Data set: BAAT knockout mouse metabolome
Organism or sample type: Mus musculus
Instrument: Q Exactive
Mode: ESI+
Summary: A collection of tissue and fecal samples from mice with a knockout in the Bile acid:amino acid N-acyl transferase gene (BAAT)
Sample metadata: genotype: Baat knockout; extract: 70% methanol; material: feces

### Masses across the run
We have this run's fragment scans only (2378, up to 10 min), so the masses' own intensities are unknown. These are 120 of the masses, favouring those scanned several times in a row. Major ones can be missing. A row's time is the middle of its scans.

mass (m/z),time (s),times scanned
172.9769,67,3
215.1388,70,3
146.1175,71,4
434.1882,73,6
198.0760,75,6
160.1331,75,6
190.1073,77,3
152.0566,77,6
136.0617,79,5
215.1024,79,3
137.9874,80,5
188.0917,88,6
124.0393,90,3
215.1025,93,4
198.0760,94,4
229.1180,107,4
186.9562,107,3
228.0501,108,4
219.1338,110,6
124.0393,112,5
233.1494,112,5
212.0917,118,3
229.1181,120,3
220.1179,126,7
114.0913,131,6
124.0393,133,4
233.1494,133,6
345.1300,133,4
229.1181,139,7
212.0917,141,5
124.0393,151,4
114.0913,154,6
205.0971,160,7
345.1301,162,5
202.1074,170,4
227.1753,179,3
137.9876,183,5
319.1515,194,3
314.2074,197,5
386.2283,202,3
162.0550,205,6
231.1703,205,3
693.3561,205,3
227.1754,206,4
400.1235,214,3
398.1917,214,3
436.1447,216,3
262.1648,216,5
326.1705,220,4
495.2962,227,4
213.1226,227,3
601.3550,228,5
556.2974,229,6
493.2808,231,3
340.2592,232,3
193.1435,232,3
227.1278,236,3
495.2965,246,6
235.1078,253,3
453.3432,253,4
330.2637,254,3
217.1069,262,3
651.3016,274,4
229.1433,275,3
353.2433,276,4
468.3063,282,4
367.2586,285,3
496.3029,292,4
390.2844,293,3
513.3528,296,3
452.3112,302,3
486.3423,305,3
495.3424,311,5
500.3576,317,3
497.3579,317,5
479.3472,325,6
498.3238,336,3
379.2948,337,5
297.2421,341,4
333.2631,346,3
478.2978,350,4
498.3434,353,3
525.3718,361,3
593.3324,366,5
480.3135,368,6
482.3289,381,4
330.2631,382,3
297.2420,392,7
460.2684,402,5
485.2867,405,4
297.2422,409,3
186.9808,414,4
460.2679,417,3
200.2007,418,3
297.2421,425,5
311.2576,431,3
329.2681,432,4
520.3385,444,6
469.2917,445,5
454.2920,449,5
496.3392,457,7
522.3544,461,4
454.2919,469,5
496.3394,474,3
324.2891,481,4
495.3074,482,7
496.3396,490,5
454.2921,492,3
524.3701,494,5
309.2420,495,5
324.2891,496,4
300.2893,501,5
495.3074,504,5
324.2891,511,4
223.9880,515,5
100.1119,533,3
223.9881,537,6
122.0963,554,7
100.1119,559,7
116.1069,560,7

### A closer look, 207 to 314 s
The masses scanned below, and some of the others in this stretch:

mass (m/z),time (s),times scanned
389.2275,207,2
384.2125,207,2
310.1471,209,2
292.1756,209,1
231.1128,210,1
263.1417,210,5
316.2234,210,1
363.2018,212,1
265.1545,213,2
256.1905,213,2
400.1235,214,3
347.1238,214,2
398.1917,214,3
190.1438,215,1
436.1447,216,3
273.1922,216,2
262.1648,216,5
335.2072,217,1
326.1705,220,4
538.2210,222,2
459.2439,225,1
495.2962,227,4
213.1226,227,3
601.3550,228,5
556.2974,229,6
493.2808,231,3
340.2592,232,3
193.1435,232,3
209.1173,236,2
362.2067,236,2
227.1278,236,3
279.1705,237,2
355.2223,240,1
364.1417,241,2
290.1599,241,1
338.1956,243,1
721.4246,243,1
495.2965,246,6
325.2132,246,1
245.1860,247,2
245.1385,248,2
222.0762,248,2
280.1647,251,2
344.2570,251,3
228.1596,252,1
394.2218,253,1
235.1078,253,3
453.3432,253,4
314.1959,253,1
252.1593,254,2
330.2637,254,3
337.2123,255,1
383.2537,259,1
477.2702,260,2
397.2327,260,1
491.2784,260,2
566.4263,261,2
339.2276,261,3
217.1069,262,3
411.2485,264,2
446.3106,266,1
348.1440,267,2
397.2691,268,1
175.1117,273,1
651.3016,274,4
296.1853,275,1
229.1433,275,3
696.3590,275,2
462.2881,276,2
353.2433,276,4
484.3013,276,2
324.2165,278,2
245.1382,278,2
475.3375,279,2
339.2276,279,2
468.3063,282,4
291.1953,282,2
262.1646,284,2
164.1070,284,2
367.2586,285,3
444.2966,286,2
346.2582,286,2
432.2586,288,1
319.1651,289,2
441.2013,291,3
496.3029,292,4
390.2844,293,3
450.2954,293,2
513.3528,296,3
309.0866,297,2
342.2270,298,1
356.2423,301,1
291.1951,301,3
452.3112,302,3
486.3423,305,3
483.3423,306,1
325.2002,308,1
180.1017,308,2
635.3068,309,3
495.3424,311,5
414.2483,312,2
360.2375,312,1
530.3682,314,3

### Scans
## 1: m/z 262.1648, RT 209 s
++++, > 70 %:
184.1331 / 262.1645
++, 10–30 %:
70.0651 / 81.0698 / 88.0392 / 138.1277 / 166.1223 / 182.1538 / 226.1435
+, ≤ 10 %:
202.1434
The ion is C12H24NO5+.
Peak assignments:
  m/z 70.0651 C4H8N+
  m/z 81.0698 C6H9+
  m/z 88.0392 C3H6NO2+
  m/z 138.1277 C9H16N+
  m/z 166.1223 C10H16NO+
  m/z 182.1538 C11H20NO+ loss of CH4O4
  m/z 184.1331 C10H18NO2+ loss of C2H6O3
  m/z 202.1434 C10H20NO3+ loss of C2H4O2
  m/z 226.1435 C12H20NO3+ loss of 2 H2O
  m/z 262.1645 C12H24NO5+ precursor

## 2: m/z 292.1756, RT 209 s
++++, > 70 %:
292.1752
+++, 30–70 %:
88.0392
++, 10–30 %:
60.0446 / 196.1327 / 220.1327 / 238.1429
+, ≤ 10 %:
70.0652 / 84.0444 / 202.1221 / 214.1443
Formula candidates: C13H26NO6+ 0.65. Assuming C13H26NO6+: peaks explained: 238.1429 C13H20NO3+, 220.1327 C13H18NO2+, 214.1443 C11H20NO3+, 202.1221 C13H16NO+, 196.1327 C11H18NO2+. Precursor loses 3 H2O to 238.1429.

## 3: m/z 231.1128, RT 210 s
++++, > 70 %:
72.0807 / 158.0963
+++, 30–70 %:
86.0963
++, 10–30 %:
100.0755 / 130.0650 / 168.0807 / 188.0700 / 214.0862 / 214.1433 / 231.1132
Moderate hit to Tetrahydroharman-3-carboxylic acid, CC1NC(C(=O)O)Cc2c1[nH]c1ccccc21; C13H14N2O2 as [M+H]+. The formula is firmer than the structure. (Alkaloids and derivatives > Harmala alkaloids).
Peak assignments:
  m/z 130.0650 C9H8N+
  m/z 158.0963 C11H12N+ loss of C2H3NO2
  m/z 168.0807 C12H10N+ loss of CH5NO2
  m/z 188.0700 C11H10NO2+ loss of C2H5N
  m/z 214.0862 C13H12NO2+ loss of NH3
  m/z 231.1132 C13H15N2O2+ precursor

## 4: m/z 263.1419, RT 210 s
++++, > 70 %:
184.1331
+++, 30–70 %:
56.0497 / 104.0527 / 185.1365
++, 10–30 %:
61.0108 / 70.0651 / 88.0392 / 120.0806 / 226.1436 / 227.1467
Likely formula C11H22N2O3S ([M+H]+, ion C11H23N2O3S+). Likely class: Carboxylic acids and derivatives. A better scan would help confirm this.
Peak assignments:
  m/z 56.0497 C3H6N+
  m/z 61.0108 C2H5S+
  m/z 70.0651 C4H8N+
  m/z 88.0392 C3H6NO2+
  m/z 104.0527 C4H10NS+
  m/z 120.0806 C8H10N+
  m/z 184.1331 C10H18NO2+ loss of CH5NOS

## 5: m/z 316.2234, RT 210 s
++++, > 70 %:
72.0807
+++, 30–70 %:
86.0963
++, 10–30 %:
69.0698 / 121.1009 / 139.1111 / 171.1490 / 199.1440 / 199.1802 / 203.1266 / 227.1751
Likely formula C15H29N3O4 ([M+H]+, ion C15H30N3O4+).
Peak assignments:
  m/z 69.0698 C5H9+
  m/z 72.0807 C4H10N+
  m/z 86.0963 C5H12N+
  m/z 121.1009 C9H13+
  m/z 139.1111 C9H15O+
  m/z 171.1490 C9H19N2O+
  m/z 199.1440 C10H19N2O2+
  m/z 199.1802 C11H23N2O+
  m/z 227.1751 C12H23N2O2+ loss of C3H7NO2

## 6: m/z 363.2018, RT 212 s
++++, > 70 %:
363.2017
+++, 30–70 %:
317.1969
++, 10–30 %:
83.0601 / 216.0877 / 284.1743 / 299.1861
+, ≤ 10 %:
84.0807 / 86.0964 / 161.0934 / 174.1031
Formula candidates: C18H27N4O4+ 0.37. Precursor loses CH2O2 to 317.1969, CH2O2 + H2O to 299.1861. Low-mass fragments fit 86.0964 C5H12N+, 84.0807 C5H10N+, 83.0601 C4H7N2+.

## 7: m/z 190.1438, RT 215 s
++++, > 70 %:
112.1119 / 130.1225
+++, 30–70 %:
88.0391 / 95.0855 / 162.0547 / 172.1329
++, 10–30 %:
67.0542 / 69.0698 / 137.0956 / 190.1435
Likely formula C9H19NO3 ([M+H]+, ion C9H20NO3+). Likely class: Carboxylic acids and derivatives.
Peak assignments:
  m/z 67.0542 C5H7+
  m/z 69.0698 C5H9+
  m/z 88.0391 C3H6NO2+
  m/z 95.0855 C7H11+
  m/z 112.1119 C7H14N+ loss of C2H6O3
  m/z 130.1225 C7H16NO+ loss of C2H4O2
  m/z 137.0956 C9H13O+ loss of 2 H2O + NH3
  m/z 172.1329 C9H18NO2+ loss of H2O
  m/z 190.1435 C9H20NO3+ precursor
Candidates for C9H19NO3 [M+H]+, with the chance of each:
  CCCCCC(O)C(N)CC(=O)O (in silico) (19%)
  CCCCC(O)CC(N)CC(=O)O (in silico) (3%)
  something else (78%)

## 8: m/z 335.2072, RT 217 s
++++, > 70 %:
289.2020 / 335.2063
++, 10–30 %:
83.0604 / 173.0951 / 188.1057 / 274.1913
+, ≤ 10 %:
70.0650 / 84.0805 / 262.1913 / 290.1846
C17H27N4O3+ fits the precursor's mass; [M+H]+ of C17H26N4O3. Structure not assigned.
Peak assignments:
  m/z 70.0650 C4H8N+
  m/z 83.0604 C4H7N2+
  m/z 84.0805 C5H10N+
  m/z 173.0951 C12H13O+
  m/z 188.1057 C10H12N4+•
  m/z 262.1913 C15H24N3O+ loss of C2H3NO2
  m/z 274.1913 C16H24N3O+ loss of CH3NO2
  m/z 289.2020 C16H25N4O+ loss of CH2O2
  m/z 335.2063 C17H27N4O3+ precursor

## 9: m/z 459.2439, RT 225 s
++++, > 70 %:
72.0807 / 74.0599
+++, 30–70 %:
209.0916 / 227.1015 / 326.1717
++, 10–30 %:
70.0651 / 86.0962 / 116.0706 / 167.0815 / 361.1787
Likely formula C20H34N4O8 ([M+H]+, ion C20H35N4O8+).
Peak assignments:
  m/z 70.0651 C4H8N+
  m/z 72.0807 C4H10N+
  m/z 74.0599 C3H8NO+
  m/z 86.0962 C5H12N+
  m/z 116.0706 C5H10NO2+
  m/z 167.0815 C8H11N2O2+
  m/z 209.0916 C10H13N2O3+
  m/z 227.1015 C10H15N2O4+
Candidates for C20H34N4O8 [M+H]+, with the chance of each:
  CC(=O)NC(C(=O)NC(C(=O)NC(C(=O)N1CCCC1C(=O)O)C(C)C)C(C)O)C(C)O (in silico) (19%)
  something else (81%)

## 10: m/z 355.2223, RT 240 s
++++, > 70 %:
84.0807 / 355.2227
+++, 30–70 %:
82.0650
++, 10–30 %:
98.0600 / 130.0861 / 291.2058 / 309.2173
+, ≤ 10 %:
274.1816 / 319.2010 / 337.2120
Level 4: C18H30N2O5 | [M+H]+.
Peak assignments:
  m/z 82.0650 C5H8N+
  m/z 84.0807 C5H10N+
  m/z 98.0600 C5H8NO+
  m/z 130.0861 C6H12NO2+
  m/z 291.2058 C17H27N2O2+ loss of CH2O2 + H2O
  m/z 309.2173 C17H29N2O3+ loss of CH2O2
  m/z 319.2010 C18H27N2O3+ loss of 2 H2O
  m/z 337.2120 C18H29N2O4+ loss of H2O
  m/z 355.2227 C18H31N2O5+ precursor

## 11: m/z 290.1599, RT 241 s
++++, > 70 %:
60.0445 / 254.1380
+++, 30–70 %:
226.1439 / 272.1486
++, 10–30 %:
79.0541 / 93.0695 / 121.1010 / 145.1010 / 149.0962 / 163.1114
Ion formula probably C13H24NO6+. Another ion of the same compound would help confirm this.
Peak assignments:
  m/z 60.0445 C2H6NO+
  m/z 79.0541 C6H7+
  m/z 93.0695 C7H9+
  m/z 121.1010 C9H13+
  m/z 145.1010 C11H13+
  m/z 149.0962 C10H13O+
  m/z 163.1114 C11H15O+
  m/z 226.1439 C12H20NO3+ loss of CH2O2 + H2O
  m/z 254.1380 C13H20NO4+ loss of 2 H2O
  m/z 272.1486 C13H22NO5+ loss of H2O

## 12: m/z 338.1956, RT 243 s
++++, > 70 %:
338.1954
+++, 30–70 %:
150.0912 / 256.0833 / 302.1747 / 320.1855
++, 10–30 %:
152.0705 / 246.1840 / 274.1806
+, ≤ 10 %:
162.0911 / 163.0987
Likely formula C18H27NO5 ([M+H]+, ion C18H28NO5+).
Peak assignments:
  m/z 150.0912 C9H12NO+
  m/z 152.0705 C8H10NO2+
  m/z 162.0911 C10H12NO+
  m/z 163.0987 C10H13NO+•
  m/z 246.1840 C16H24NO+ loss of C2H4O4
  m/z 274.1806 C17H24NO2+ loss of CH2O2 + H2O
  m/z 302.1747 C18H24NO3+ loss of 2 H2O
  m/z 320.1855 C18H26NO4+ loss of H2O
  m/z 338.1954 C18H28NO5+ precursor

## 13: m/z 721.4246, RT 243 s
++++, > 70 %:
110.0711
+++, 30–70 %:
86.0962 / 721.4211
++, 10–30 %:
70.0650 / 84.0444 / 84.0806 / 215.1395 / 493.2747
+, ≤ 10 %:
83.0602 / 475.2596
Likely formula C34H56N8O9 ([M+H]+, ion C34H57N8O9+).
Peak assignments:
  m/z 70.0650 C4H8N+
  m/z 83.0602 C4H7N2+
  m/z 84.0444 C4H6NO+
  m/z 84.0806 C5H10N+
  m/z 86.0962 C5H12N+
  m/z 110.0711 C5H8N3+
  m/z 215.1395 C10H19N2O3+
  m/z 493.2747 C23H37N6O6+
  m/z 721.4211 C34H57N8O9+ precursor

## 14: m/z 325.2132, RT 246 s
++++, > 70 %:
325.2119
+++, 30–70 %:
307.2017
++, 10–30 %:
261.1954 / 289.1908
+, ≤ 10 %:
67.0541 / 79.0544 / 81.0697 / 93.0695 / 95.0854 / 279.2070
The ion is C17H29N2O4+.
Peak assignments:
  m/z 67.0541 C5H7+
  m/z 79.0544 C6H7+
  m/z 81.0697 C6H9+
  m/z 93.0695 C7H9+
  m/z 95.0854 C7H11+
  m/z 261.1954 C16H25N2O+ loss of CH2O2 + H2O
  m/z 279.2070 C16H27N2O2+ loss of CH2O2
  m/z 289.1908 C17H25N2O2+ loss of 2 H2O
  m/z 307.2017 C17H27N2O3+ loss of H2O
  m/z 325.2119 C17H29N2O4+ precursor

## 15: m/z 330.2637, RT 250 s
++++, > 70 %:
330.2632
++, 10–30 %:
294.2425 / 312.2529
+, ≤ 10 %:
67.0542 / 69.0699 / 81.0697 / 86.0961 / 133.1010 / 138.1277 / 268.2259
The ion is C18H36NO4+. A better scan would help confirm this.
Peak assignments:
  m/z 67.0542 C5H7+
  m/z 69.0699 C5H9+
  m/z 81.0697 C6H9+
  m/z 86.0961 C5H12N+
  m/z 133.1010 C10H13+
  m/z 138.1277 C9H16N+
  m/z 268.2259 C16H30NO2+ loss of C2H6O2
  m/z 294.2425 C18H32NO2+ loss of 2 H2O
  m/z 312.2529 C18H34NO3+ loss of H2O
  m/z 330.2632 C18H36NO4+ precursor

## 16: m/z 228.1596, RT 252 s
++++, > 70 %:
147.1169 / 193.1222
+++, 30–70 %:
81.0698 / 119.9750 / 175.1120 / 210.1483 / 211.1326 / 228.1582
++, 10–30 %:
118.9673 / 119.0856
The ion is C12H22NO3+.
Peak assignments:
  m/z 81.0698 C6H9+
  m/z 119.0856 C9H11+
  m/z 147.1169 C11H15+
  m/z 175.1120 C12H15O+ loss of 2 H2O + NH3
  m/z 193.1222 C12H17O2+ loss of H2O + NH3
  m/z 210.1483 C12H20NO2+ loss of H2O
  m/z 211.1326 C12H19O3+ loss of NH3
  m/z 228.1582 C12H22NO3+ precursor

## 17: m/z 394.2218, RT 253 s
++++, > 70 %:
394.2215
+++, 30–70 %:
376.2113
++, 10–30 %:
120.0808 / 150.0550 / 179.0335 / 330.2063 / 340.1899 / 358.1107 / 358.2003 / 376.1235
The ion is C21H32NO6+.
Peak assignments:
  m/z 120.0808 C8H10N+
  m/z 150.0550 C8H8NO2+
  m/z 179.0335 C9H7O4+
  m/z 330.2063 C20H28NO3+ loss of CH2O2 + H2O
  m/z 340.1899 C21H26NO3+ loss of 3 H2O
  m/z 358.2003 C21H28NO4+ loss of 2 H2O
  m/z 376.2113 C21H30NO5+ loss of H2O
  m/z 394.2215 C21H32NO6+ precursor

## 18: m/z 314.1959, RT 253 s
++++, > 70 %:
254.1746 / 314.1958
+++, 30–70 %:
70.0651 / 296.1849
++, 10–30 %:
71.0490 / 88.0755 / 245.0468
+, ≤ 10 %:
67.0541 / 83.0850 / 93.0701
The ion is C16H28NO5+.
Peak assignments:
  m/z 67.0541 C5H7+
  m/z 70.0651 C4H8N+
  m/z 71.0490 C4H7O+
  m/z 83.0850 C6H11+
  m/z 88.0755 C4H10NO+
  m/z 93.0701 C7H9+
  m/z 254.1746 C14H24NO3+ loss of C2H4O2
  m/z 296.1849 C16H26NO4+ loss of H2O
  m/z 314.1958 C16H28NO5+ precursor

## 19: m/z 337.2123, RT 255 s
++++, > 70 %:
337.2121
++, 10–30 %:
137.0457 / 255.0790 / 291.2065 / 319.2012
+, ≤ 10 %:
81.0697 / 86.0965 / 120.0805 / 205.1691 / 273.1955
Precursor loses H2O to 319.2012, CH2O2 to 291.2065, CH2O2 + H2O to 273.1955, C5H8O4 to 205.1691. Low-mass fragments fit 137.0457 C5H5N4O+, 120.0805 C8H10N+, 86.0965 C5H12N+, 81.0697 C6H9+.

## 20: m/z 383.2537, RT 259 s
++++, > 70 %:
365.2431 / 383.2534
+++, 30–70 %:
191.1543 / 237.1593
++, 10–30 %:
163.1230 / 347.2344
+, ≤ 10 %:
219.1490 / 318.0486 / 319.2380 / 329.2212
Likely formula C20H34N2O5 ([M+H]+, ion C20H35N2O5+).
Peak assignments:
  m/z 163.1230 C10H15N2+
  m/z 191.1543 C12H19N2+
  m/z 219.1490 C13H19N2O+
  m/z 237.1593 C13H21N2O2+
  m/z 319.2380 C19H31N2O2+ loss of CH2O2 + H2O
  m/z 329.2212 C20H29N2O2+ loss of 3 H2O
  m/z 365.2431 C20H33N2O4+ loss of H2O
  m/z 383.2534 C20H35N2O5+ precursor
Candidates for C20H34N2O5 [M+H]+, with the chance of each:
  CCCCCC(O)c1c(C=CC(O)C(O)CCCC(=O)OC)nc(C)n1C (18%)
  CC1(C(O)CCN2C(=O)NC(=O)C2CCCCCCC(=O)O)CCCCC1 (6%)
  CC1(CCCCCCC(=O)O)C(=O)NC(=O)N1CCC(O)C1CCCCC1 (6%)
  CC1CCC(C(O)CCn2c(CCCCCCC(=O)O)c(O)[nH]c2=O)CC1 (4%)
  something else (66%)

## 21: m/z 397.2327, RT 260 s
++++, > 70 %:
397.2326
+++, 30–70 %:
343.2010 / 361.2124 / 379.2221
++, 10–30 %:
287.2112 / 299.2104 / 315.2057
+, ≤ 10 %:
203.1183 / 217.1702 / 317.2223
Likely formula C20H32N2O6 ([M+H]+, ion C20H33N2O6+).
Peak assignments:
  m/z 203.1183 C12H15N2O+
  m/z 217.1702 C14H21N2+
  m/z 287.2112 C18H27N2O+
  m/z 315.2057 C19H27N2O2+
  m/z 317.2223 C19H29N2O2+ loss of CH4O4
  m/z 343.2010 C20H27N2O3+ loss of 3 H2O
  m/z 361.2124 C20H29N2O4+ loss of 2 H2O
  m/z 379.2221 C20H31N2O5+ loss of H2O
  m/z 397.2326 C20H33N2O6+ precursor

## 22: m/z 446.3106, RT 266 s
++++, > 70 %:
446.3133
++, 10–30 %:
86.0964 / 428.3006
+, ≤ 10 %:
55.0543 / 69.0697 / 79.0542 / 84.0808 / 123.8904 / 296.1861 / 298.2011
A weak lead: CAR 16:1;O3, C23H43NO7, [M+H]+. A better scan would help confirm this.
Peak assignments:
  m/z 55.0543 C4H7+
  m/z 69.0697 C5H9+
  m/z 79.0542 C6H7+
  m/z 84.0808 C5H10N+
  m/z 86.0964 C5H12N+
  m/z 298.2011 C16H28NO4+
  m/z 428.3006 C23H42NO6+ loss of H2O
  m/z 446.3133 C23H44NO7+ precursor

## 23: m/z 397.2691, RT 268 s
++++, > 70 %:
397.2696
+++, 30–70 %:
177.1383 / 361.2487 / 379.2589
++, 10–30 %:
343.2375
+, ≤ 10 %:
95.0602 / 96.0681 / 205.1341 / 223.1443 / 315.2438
The ion is C21H37N2O5+.
Peak assignments:
  m/z 95.0602 C5H7N2+
  m/z 177.1383 C11H17N2+
  m/z 205.1341 C12H17N2O+
  m/z 223.1443 C12H19N2O2+
  m/z 315.2438 C20H31N2O+
  m/z 343.2375 C21H31N2O2+ loss of 3 H2O
  m/z 361.2487 C21H33N2O3+ loss of 2 H2O
  m/z 379.2589 C21H35N2O4+ loss of H2O
  m/z 397.2696 C21H37N2O5+ precursor

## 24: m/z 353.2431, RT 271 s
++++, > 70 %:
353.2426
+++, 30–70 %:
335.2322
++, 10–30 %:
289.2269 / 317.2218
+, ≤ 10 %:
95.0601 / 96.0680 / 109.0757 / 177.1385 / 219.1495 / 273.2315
Likely formula C19H32N2O4 ([M+H]+, ion C19H33N2O4+).
Peak assignments:
  m/z 95.0601 C5H7N2+
  m/z 109.0757 C6H9N2+
  m/z 177.1385 C11H17N2+
  m/z 219.1495 C13H19N2O+
  m/z 273.2315 C18H29N2+ loss of CH4O4
  m/z 289.2269 C18H29N2O+ loss of CH2O2 + H2O
  m/z 317.2218 C19H29N2O2+ loss of 2 H2O
  m/z 335.2322 C19H31N2O3+ loss of H2O
  m/z 353.2426 C19H33N2O4+ precursor

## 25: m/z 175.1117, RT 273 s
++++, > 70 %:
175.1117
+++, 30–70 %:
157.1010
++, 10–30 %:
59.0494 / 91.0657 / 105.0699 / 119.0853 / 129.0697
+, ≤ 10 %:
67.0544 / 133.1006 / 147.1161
The ion is C12H15O+. Possibly formed in the source.
Peak assignments:
  m/z 59.0494 C3H7O+
  m/z 67.0544 C5H7+
  m/z 105.0699 C8H9+ loss of C4H6O
  m/z 119.0853 C9H11+ loss of C3H4O
  m/z 129.0697 C10H9+ loss of C2H6O
  m/z 133.1006 C10H13+ loss of C2H2O
  m/z 147.1161 C11H15+ loss of CO
  m/z 157.1010 C12H13+ loss of H2O
  m/z 175.1117 C12H15O+ precursor

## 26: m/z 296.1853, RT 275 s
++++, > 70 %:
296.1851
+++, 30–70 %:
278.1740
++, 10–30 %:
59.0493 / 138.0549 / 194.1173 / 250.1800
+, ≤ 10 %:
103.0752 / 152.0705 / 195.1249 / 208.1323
Likely formula C16H25NO4 ([M+H]+, ion C16H26NO4+).
Peak assignments:
  m/z 59.0493 C3H7O+
  m/z 103.0752 C5H11O2+
  m/z 138.0549 C7H8NO2+
  m/z 152.0705 C8H10NO2+
  m/z 194.1173 C11H16NO2+
  m/z 195.1249 C11H17NO2+•
  m/z 208.1323 C12H18NO2+ loss of C4H8O2
  m/z 250.1800 C15H24NO2+ loss of CH2O2
  m/z 278.1740 C16H24NO3+ loss of H2O
  m/z 296.1851 C16H26NO4+ precursor

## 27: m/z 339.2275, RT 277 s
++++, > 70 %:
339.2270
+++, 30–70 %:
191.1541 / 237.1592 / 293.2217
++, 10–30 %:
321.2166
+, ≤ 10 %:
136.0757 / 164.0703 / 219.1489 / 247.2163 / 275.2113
Likely formula C18H30N2O4 ([M+H]+, ion C18H31N2O4+).
Peak assignments:
  m/z 136.0757 C8H10NO+
  m/z 164.0703 C9H10NO2+
  m/z 191.1541 C12H19N2+
  m/z 219.1489 C13H19N2O+
  m/z 237.1592 C13H21N2O2+
  m/z 247.2163 C16H27N2+ loss of C2H4O4
  m/z 275.2113 C17H27N2O+ loss of CH2O2 + H2O
  m/z 293.2217 C17H29N2O2+ loss of CH2O2
  m/z 321.2166 C18H29N2O3+ loss of H2O
  m/z 339.2270 C18H31N2O4+ precursor

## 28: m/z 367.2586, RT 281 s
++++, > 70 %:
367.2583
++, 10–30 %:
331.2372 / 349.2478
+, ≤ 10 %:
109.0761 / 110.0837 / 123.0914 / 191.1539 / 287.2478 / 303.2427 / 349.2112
Likely formula C20H34N2O4 ([M+H]+, ion C20H35N2O4+).
Peak assignments:
  m/z 109.0761 C6H9N2+
  m/z 123.0914 C7H11N2+
  m/z 191.1539 C12H19N2+
  m/z 287.2478 C19H31N2+ loss of CH4O4
  m/z 303.2427 C19H31N2O+ loss of CH2O2 + H2O
  m/z 331.2372 C20H31N2O2+ loss of 2 H2O
  m/z 349.2478 C20H33N2O3+ loss of H2O
  m/z 367.2583 C20H35N2O4+ precursor

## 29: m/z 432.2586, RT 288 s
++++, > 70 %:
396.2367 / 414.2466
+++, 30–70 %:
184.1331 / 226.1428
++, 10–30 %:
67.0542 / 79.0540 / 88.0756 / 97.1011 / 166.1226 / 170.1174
Precursor loses 2 H2O to 396.2367. Low-mass fragments fit 170.1174 C9H16NO2+, 166.1226 C10H16NO+, 97.1011 C7H13+, 88.0756 C4H10NO+, 79.0540 C6H7+, 67.0542 C5H7+.

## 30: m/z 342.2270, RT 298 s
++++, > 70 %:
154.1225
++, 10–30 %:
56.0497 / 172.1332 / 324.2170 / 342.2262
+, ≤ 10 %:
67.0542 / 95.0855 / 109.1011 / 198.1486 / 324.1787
Likely formula C18H31NO5 ([M+H]+, ion C18H32NO5+).
Peak assignments:
  m/z 56.0497 C3H6N+
  m/z 67.0542 C5H7+
  m/z 95.0855 C7H11+
  m/z 109.1011 C8H13+
  m/z 154.1225 C9H16NO+
  m/z 172.1332 C9H18NO2+
  m/z 198.1486 C11H20NO2+
  m/z 324.2170 C18H30NO4+ loss of H2O
  m/z 342.2262 C18H32NO5+ precursor
Candidates for C18H31NO5 [M+H]+, with the chance of each:
  O=C(O)CCCCCCCC(=O)NCC1(CC(=O)O)CCCCC1 (in silico) (12%)
  something else (88%)

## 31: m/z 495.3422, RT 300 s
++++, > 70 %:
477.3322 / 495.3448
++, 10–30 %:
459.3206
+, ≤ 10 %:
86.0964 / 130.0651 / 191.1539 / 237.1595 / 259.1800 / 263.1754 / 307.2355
Ion formula probably C27H47N2O6+.
Peak assignments:
  m/z 86.0964 C5H12N+
  m/z 130.0651 C9H8N+
  m/z 191.1539 C12H19N2+
  m/z 237.1595 C13H21N2O2+
  m/z 259.1800 C16H23N2O+
  m/z 263.1754 C15H23N2O2+
  m/z 459.3206 C27H43N2O4+ loss of 2 H2O
  m/z 477.3322 C27H45N2O5+ loss of H2O
  m/z 495.3448 C27H47N2O6+ precursor

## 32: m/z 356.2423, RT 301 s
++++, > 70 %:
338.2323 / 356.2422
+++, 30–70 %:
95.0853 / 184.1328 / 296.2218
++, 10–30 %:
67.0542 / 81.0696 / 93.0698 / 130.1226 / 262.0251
The ion is C19H34NO5+.
Peak assignments:
  m/z 67.0542 C5H7+
  m/z 81.0696 C6H9+
  m/z 93.0698 C7H9+
  m/z 95.0853 C7H11+
  m/z 130.1226 C7H16NO+
  m/z 184.1328 C10H18NO2+
  m/z 296.2218 C17H30NO3+ loss of C2H4O2
  m/z 338.2323 C19H32NO4+ loss of H2O
  m/z 356.2422 C19H34NO5+ precursor

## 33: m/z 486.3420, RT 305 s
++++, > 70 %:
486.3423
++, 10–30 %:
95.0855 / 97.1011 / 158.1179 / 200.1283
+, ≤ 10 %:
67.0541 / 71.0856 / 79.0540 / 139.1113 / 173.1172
Ion formula probably C26H48NO7+.
Peak assignments:
  m/z 67.0541 C5H7+
  m/z 71.0856 C5H11+
  m/z 79.0540 C6H7+
  m/z 95.0855 C7H11+
  m/z 97.1011 C7H13+
  m/z 139.1113 C9H15O+
  m/z 158.1179 C8H16NO2+
  m/z 173.1172 C9H17O3+
  m/z 200.1283 C10H18NO3+
  m/z 486.3423 C26H48NO7+ precursor

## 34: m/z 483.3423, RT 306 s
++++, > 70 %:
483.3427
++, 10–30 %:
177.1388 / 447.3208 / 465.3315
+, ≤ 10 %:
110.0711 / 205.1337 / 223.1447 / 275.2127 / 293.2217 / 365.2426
Ion formula probably C26H47N2O6+.
Peak assignments:
  m/z 177.1388 C11H17N2+
  m/z 205.1337 C12H17N2O+
  m/z 223.1447 C12H19N2O2+
  m/z 293.2217 C17H29N2O2+
  m/z 365.2426 C20H33N2O4+
  m/z 447.3208 C26H43N2O4+ loss of 2 H2O
  m/z 465.3315 C26H45N2O5+ loss of H2O
  m/z 483.3427 C26H47N2O6+ precursor

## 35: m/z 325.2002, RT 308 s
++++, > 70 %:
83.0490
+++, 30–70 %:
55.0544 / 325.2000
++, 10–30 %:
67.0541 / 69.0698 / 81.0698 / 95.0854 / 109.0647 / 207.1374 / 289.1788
The ion is C18H29O5+.
Peak assignments:
  m/z 55.0544 C4H7+
  m/z 67.0541 C5H7+
  m/z 69.0698 C5H9+
  m/z 81.0698 C6H9+
  m/z 83.0490 C5H7O+
  m/z 95.0854 C7H11+
  m/z 109.0647 C7H9O+
  m/z 207.1374 C13H19O2+
  m/z 289.1788 C18H25O3+ loss of 2 H2O
  m/z 325.2000 C18H29O5+ precursor

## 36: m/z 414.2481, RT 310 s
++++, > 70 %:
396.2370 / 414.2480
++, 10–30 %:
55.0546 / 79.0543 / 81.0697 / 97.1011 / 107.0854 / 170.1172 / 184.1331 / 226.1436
Ion formula probably C21H36NO7+. The call may need more than this one scan.
Peak assignments:
  m/z 55.0546 C4H7+
  m/z 79.0543 C6H7+
  m/z 81.0697 C6H9+
  m/z 97.1011 C7H13+
  m/z 107.0854 C8H11+
  m/z 170.1172 C9H16NO2+
  m/z 184.1331 C10H18NO2+
  m/z 226.1436 C12H20NO3+
  m/z 396.2370 C21H34NO6+ loss of H2O
  m/z 414.2480 C21H36NO7+ precursor

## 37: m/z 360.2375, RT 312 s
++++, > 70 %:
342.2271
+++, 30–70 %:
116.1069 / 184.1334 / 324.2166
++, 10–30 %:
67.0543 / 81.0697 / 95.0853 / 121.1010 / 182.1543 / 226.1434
Likely formula C18H33NO6 ([M+H]+, ion C18H34NO6+). A better scan would help confirm this.
Peak assignments:
  m/z 67.0543 C5H7+
  m/z 81.0697 C6H9+
  m/z 95.0853 C7H11+
  m/z 116.1069 C6H14NO+
  m/z 121.1010 C9H13+
  m/z 182.1543 C11H20NO+
  m/z 184.1334 C10H18NO2+
  m/z 226.1434 C12H20NO3+
  m/z 324.2166 C18H30NO4+ loss of 2 H2O
  m/z 342.2271 C18H32NO5+ loss of H2O

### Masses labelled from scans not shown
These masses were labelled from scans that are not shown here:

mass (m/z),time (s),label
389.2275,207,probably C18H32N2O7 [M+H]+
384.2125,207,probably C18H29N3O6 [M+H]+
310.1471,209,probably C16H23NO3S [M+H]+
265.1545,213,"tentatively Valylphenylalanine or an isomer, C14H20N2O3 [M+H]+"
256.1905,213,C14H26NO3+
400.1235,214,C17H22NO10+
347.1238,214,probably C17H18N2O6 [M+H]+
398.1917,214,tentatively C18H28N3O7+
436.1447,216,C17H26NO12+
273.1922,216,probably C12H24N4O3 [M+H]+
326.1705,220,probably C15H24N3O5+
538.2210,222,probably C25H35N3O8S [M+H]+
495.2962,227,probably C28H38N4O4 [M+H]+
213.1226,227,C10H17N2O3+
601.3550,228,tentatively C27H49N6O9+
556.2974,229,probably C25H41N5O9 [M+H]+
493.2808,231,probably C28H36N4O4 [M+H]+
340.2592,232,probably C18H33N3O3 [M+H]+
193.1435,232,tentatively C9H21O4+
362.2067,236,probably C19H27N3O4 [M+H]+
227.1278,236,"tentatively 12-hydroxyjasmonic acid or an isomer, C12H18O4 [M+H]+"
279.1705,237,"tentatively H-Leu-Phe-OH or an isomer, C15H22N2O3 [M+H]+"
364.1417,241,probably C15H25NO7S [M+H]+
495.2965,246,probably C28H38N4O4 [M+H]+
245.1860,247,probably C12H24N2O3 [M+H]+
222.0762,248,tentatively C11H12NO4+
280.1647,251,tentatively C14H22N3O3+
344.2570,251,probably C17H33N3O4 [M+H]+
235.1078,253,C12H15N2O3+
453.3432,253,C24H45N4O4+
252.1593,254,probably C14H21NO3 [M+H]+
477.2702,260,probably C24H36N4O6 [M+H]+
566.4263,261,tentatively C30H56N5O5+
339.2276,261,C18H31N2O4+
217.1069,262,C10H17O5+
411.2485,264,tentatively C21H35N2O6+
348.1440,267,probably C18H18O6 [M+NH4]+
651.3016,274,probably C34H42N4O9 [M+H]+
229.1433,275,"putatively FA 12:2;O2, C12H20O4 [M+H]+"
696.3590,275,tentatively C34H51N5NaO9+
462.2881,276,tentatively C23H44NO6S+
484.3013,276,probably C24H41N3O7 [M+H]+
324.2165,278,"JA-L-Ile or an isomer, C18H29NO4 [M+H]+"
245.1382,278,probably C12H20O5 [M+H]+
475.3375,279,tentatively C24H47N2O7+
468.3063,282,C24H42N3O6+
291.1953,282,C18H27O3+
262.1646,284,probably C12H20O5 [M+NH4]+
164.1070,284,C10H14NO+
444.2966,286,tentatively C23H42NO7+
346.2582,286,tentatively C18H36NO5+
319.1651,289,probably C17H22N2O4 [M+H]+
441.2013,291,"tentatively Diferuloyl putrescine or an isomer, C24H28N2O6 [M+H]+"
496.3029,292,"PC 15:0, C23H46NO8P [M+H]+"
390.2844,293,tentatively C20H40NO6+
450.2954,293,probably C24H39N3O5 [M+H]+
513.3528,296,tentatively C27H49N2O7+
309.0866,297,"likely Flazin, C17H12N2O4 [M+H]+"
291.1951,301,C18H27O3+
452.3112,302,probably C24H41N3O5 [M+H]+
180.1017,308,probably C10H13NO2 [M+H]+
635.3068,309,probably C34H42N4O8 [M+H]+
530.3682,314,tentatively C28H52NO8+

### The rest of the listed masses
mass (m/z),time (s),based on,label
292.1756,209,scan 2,unassigned
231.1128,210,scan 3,"tentatively Tetrahydroharman-3-carboxylic acid or an isomer, C13H14N2O2 [M+H]+"
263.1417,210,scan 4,probably C11H22N2O3S [M+H]+
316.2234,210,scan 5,probably C15H29N3O4 [M+H]+
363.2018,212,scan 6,unassigned
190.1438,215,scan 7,probably C9H19NO3 [M+H]+
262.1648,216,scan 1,C12H24NO5+
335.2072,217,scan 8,probably C17H26N4O3 [M+H]+
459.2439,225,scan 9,probably C20H34N4O8 [M+H]+
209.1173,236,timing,probably [M+H-H2O]+ of the molecule that gives 227.1278 (tentatively 12-hydroxyjasmonic acid or an isomer)
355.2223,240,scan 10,probably C18H30N2O5 [M+H]+
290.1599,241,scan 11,tentatively C13H24NO6+
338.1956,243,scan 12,probably C18H27NO5 [M+H]+
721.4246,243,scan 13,probably C34H56N8O9 [M+H]+
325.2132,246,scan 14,C17H29N2O4+
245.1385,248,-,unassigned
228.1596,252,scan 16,C12H22NO3+
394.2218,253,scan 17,C21H32NO6+
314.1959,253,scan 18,C16H28NO5+
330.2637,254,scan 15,probably C18H36NO4+
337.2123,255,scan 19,unassigned
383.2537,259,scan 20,probably C20H34N2O5 [M+H]+
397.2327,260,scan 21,probably C20H32N2O6 [M+H]+
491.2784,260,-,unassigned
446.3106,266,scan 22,"tentatively CAR 16:1;O3, C23H43NO7 [M+H]+"
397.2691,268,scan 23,C21H37N2O5+
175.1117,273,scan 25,C12H15O+
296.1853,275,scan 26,probably C16H25NO4 [M+H]+
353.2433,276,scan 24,probably C19H32N2O4 [M+H]+
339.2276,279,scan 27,probably C18H30N2O4 [M+H]+
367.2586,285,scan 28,probably C20H34N2O4 [M+H]+
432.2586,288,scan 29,unassigned
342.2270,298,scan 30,probably C18H31NO5 [M+H]+
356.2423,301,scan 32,C19H34NO5+
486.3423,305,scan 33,tentatively C26H48NO7+
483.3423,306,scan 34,tentatively C26H47N2O6+
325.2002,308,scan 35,C18H29O5+
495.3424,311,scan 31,tentatively C27H47N2O6+
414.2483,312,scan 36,tentatively C21H36NO7+
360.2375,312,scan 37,probably C18H33NO6 [M+H]+

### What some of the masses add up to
- At 236 s, 2 masses probably come from one molecule, tentatively 12-hydroxyjasmonic acid or an isomer (C12H18O4): 227.1278 [M+H]+ and 209.1173 [M+H-H2O]+.